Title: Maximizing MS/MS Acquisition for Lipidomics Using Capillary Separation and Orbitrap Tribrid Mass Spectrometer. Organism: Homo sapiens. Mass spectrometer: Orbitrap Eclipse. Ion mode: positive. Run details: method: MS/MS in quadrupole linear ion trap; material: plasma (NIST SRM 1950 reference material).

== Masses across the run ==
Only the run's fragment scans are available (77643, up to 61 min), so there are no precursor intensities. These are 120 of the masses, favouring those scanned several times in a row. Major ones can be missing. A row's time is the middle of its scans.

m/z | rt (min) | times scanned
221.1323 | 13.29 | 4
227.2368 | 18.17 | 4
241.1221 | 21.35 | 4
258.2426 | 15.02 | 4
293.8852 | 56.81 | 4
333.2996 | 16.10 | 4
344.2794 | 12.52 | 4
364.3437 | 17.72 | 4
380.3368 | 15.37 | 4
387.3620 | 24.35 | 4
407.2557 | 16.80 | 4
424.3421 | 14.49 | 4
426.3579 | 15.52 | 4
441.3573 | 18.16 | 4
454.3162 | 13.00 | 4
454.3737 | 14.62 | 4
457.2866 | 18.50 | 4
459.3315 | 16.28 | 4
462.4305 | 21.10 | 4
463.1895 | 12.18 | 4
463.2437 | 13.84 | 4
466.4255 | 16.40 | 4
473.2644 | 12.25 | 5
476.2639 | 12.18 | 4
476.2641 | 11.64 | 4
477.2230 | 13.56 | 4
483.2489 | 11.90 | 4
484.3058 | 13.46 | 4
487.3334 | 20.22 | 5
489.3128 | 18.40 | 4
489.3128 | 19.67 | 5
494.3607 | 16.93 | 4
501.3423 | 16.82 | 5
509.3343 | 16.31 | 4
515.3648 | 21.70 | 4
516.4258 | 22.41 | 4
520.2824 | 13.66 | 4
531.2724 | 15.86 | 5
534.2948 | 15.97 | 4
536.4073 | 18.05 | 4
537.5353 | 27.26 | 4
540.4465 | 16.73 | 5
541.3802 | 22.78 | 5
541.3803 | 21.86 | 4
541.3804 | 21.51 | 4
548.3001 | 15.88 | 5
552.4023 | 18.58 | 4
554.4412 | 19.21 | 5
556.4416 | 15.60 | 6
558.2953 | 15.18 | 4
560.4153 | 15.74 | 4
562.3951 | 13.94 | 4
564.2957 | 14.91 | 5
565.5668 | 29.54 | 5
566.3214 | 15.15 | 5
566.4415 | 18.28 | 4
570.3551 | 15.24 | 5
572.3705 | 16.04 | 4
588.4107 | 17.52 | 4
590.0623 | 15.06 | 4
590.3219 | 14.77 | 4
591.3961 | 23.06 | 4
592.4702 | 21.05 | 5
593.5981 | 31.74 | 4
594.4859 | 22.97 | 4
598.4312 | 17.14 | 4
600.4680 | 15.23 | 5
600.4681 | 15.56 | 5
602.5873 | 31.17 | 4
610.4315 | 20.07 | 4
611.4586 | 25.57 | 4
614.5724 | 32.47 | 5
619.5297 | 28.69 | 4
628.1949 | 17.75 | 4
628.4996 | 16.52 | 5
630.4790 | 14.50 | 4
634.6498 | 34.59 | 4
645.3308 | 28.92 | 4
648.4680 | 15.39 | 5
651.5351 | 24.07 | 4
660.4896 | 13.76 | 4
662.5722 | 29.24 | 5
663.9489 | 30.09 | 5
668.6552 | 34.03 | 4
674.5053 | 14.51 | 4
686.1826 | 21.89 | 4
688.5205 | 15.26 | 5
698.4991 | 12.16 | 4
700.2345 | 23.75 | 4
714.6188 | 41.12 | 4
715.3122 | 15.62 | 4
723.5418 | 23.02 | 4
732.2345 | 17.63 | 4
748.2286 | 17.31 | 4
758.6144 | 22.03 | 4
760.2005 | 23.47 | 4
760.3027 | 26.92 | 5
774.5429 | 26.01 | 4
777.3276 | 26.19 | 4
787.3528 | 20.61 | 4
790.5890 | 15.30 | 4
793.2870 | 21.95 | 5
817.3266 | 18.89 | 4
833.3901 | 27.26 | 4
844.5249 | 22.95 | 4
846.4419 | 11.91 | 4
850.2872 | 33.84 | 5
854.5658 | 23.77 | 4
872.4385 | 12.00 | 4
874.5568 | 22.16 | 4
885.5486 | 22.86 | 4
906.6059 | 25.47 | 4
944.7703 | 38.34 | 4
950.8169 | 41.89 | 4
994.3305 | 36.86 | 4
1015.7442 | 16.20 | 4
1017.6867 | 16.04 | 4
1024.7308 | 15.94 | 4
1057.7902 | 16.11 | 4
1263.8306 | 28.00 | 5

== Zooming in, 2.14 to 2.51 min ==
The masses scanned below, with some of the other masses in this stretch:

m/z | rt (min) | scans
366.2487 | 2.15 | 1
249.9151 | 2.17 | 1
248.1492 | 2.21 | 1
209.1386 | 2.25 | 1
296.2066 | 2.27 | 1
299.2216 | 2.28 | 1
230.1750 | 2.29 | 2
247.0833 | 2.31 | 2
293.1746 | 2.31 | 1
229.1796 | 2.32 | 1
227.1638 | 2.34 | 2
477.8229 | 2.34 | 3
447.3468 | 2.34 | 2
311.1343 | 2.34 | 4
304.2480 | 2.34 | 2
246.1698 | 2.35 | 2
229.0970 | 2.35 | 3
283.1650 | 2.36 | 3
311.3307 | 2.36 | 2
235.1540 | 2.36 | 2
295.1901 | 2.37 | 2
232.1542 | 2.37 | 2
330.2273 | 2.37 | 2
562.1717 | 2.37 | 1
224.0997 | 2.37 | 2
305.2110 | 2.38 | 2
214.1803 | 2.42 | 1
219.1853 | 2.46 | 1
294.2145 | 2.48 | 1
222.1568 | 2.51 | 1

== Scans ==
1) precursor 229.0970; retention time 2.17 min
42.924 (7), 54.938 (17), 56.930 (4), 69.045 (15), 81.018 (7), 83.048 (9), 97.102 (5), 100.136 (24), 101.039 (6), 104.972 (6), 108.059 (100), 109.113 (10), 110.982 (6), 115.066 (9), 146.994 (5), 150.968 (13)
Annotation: Best ion formula, uncertain: C13H13N2O2+. This scan alone may not settle the call. Some main peaks are unassigned, so the spectrum may be mixed.

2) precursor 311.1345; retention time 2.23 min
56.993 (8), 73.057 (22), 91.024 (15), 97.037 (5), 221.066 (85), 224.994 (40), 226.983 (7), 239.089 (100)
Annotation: Reads as siloxane background ion. This scan alone may not settle the call. Confidence 0.93.

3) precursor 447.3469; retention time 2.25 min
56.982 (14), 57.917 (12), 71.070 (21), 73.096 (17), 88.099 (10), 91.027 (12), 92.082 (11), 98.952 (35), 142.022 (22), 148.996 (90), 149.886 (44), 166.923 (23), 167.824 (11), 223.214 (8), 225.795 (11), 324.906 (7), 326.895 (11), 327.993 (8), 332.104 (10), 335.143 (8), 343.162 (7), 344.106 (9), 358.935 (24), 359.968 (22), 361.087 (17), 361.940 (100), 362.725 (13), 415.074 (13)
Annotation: Best ion formula, uncertain: C28H47O4+. Some main peaks are unassigned, so the spectrum may be mixed.

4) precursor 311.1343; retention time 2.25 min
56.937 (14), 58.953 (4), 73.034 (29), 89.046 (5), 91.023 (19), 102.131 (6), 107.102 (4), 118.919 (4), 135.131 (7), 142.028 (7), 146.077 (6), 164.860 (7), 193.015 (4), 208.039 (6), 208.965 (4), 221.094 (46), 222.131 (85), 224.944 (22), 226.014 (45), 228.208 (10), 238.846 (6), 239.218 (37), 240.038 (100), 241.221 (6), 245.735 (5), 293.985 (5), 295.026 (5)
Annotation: Reads as siloxane background ion. This scan alone may not settle the call. Confidence 0.93.

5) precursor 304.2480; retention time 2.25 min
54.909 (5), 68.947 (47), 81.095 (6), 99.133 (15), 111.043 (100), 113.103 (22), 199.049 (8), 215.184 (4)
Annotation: Best ion formula, uncertain: C16H34NO4+. Confidence 0.59.
Peak formulas, by exact mass:
- 111.043 = C6H7O2+

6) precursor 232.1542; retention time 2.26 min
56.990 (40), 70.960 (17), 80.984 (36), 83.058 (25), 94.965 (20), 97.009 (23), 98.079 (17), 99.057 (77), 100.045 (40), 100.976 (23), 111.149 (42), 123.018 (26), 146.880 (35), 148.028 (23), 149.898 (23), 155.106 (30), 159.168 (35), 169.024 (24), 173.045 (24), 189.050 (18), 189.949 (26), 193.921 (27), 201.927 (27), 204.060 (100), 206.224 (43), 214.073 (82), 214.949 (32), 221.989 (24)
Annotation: Unassigned.

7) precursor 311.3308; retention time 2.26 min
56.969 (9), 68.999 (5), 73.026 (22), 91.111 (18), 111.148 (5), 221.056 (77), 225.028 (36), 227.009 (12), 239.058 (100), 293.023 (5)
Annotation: Reads as siloxane background ion. This scan alone may not settle the call. Confidence 0.93.

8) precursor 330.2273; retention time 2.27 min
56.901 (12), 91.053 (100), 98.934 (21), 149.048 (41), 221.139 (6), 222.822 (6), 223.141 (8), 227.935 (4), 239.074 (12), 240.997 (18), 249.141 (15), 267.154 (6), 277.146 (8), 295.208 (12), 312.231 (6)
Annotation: Best ion formula, uncertain: C17H32NO5+.

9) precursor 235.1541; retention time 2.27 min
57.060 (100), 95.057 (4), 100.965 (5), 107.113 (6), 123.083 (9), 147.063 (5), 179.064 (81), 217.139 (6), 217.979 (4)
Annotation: The ion is C11H23O5+. This scan alone may not settle the call.

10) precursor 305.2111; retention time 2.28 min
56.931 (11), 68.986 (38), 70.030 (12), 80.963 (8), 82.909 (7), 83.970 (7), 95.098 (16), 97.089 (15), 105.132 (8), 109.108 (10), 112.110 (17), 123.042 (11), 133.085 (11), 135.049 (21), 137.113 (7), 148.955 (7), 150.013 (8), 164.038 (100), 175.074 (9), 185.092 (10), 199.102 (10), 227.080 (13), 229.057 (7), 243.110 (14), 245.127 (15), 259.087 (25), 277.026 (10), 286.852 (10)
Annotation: Best ion formula, uncertain: C19H29O3+. Some main peaks are unassigned, so the spectrum may be mixed.

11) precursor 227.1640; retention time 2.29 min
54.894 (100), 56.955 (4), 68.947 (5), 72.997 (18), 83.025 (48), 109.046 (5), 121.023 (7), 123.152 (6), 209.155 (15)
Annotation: The ion is C13H23O3+. This scan alone may not settle the call. Some main peaks are unassigned, so the spectrum may be mixed.

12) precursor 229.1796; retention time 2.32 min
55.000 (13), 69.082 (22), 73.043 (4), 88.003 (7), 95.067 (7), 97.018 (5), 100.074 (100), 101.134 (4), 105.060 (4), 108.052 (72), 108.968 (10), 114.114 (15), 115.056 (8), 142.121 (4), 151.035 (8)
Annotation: Best ion formula, uncertain: C13H25O3+. This scan alone may not settle the call. Some main peaks are unassigned, so the spectrum may be mixed.

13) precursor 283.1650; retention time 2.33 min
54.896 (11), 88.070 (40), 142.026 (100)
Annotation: Best ion formula, uncertain: C14H23N2O4+. This scan alone may not settle the call. Confidence 0.78.
Peak formulas, by exact mass:
- 142.026 = C6H6O4+•

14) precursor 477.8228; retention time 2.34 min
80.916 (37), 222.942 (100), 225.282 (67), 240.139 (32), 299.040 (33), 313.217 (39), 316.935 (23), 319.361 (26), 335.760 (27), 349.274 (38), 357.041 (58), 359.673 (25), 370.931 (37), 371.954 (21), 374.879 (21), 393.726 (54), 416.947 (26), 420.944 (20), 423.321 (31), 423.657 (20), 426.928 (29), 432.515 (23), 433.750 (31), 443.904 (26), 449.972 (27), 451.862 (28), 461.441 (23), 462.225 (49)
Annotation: Reads as inorganic or metal-containing ion. Confidence 0.65.

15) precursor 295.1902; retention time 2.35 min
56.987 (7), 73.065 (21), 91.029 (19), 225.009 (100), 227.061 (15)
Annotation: Reads as siloxane background ion. This scan alone may not settle the call. Confidence 0.93.

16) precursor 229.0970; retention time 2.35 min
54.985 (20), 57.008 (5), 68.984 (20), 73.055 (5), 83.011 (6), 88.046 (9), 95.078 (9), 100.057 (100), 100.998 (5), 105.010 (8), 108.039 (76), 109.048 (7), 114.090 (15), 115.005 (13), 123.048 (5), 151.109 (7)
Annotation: Best ion formula, uncertain: C13H13N2O2+. This scan alone may not settle the call. Some main peaks are unassigned, so the spectrum may be mixed.

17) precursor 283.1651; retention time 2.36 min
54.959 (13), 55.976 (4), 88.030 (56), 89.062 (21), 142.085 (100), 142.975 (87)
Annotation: Best ion formula, uncertain: C14H23N2O4+. This scan alone may not settle the call. Confidence 0.73.
Peak formulas, by exact mass:
- 88.030 = C7H4+•
- 142.085 = C7H12NO2+ loss of C7H11NO2

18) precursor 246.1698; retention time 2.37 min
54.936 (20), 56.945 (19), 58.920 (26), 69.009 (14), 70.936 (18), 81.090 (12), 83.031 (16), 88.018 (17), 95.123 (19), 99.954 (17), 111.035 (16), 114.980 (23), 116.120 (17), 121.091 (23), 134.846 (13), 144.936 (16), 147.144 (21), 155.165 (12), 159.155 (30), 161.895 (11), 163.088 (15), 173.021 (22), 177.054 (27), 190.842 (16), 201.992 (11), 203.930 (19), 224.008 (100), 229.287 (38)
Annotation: Best ion formula, uncertain: C12H24NO4+. Some main peaks are unassigned, so the spectrum may be mixed.

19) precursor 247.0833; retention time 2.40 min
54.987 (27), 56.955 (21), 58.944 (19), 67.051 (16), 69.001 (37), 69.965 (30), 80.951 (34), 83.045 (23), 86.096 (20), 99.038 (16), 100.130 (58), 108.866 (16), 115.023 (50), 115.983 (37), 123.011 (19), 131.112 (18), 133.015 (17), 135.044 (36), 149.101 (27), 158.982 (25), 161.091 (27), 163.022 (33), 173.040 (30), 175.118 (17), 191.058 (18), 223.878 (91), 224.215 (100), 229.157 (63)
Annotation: Unknown.

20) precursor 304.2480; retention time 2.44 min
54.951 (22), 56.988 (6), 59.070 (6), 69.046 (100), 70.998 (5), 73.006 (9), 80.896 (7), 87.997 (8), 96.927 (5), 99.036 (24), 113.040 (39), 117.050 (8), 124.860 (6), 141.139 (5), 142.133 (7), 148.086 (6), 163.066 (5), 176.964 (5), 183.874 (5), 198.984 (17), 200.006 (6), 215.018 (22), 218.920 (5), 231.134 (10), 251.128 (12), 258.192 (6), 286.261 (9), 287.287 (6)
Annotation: Best ion formula, uncertain: C16H34NO4+. Another ion of the same compound would help confirm this. Some main peaks are unassigned, so the spectrum may be mixed.

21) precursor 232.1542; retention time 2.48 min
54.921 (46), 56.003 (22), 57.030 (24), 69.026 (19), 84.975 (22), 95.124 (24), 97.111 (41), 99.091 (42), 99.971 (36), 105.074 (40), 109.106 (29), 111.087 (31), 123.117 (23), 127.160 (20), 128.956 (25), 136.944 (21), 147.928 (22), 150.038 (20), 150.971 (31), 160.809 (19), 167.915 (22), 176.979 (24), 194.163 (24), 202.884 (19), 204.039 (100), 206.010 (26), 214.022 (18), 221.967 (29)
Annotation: Best ion formula, uncertain: C11H22NO4+. Some main peaks are unassigned, so the spectrum may be mixed.

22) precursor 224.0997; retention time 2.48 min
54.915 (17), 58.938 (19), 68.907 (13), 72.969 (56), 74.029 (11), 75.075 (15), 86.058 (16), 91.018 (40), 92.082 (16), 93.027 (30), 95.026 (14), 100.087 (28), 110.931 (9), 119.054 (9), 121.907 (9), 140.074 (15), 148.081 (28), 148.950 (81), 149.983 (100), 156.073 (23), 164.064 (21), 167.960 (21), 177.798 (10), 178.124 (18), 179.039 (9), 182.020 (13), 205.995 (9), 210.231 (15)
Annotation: No annotation.

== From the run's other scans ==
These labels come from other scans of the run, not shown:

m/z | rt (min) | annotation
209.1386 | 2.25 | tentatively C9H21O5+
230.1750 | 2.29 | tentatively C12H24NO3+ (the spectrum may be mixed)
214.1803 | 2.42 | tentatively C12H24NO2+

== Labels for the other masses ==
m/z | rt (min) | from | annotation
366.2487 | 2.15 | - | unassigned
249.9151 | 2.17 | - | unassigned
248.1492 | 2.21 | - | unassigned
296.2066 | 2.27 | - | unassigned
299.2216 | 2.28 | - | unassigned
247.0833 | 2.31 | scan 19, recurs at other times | unassigned (perhaps background, or a peak's tail)
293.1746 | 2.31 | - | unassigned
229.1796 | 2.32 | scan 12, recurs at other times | tentatively C13H25O3+ (the spectrum may be mixed) (perhaps background, or a peak's tail)
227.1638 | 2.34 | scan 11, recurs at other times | probably C13H23O3+ (the spectrum may be mixed) (perhaps background, or a peak's tail)
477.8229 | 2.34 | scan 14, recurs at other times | probably an inorganic or metal-containing ion (perhaps background, or a peak's tail)
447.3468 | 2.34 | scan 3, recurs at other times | tentatively C28H47O4+ (the spectrum may be mixed) (perhaps background, or a peak's tail)
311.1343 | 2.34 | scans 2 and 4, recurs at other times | probably a siloxane background ion (perhaps background, or a peak's tail)
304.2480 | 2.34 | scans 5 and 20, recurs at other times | tentatively C16H34NO4+ (perhaps background, or a peak's tail)
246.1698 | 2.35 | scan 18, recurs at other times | tentatively C12H24NO4+ (the spectrum may be mixed) (perhaps background, or a peak's tail)
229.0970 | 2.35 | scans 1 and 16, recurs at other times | tentatively C13H13N2O2+ (the spectrum may be mixed) (perhaps background, or a peak's tail)
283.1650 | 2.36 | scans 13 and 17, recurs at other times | tentatively C14H23N2O4+ (perhaps background, or a peak's tail)
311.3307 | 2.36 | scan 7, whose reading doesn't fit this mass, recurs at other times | unassigned (perhaps background, or a peak's tail)
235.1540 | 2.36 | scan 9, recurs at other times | probably C11H23O5+ (perhaps background, or a peak's tail)
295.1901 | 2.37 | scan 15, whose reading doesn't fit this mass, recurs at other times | unassigned (perhaps background, or a peak's tail)
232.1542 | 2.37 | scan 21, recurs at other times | tentatively C11H22NO4+ (the spectrum may be mixed) (perhaps background, or a peak's tail)
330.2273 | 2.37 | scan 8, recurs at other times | tentatively C17H32NO5+ (perhaps background, or a peak's tail)
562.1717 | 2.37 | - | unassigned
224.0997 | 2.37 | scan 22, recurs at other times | unassigned (perhaps background, or a peak's tail)
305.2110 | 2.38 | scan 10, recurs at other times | tentatively C19H29O3+ (the spectrum may be mixed) (perhaps background, or a peak's tail)
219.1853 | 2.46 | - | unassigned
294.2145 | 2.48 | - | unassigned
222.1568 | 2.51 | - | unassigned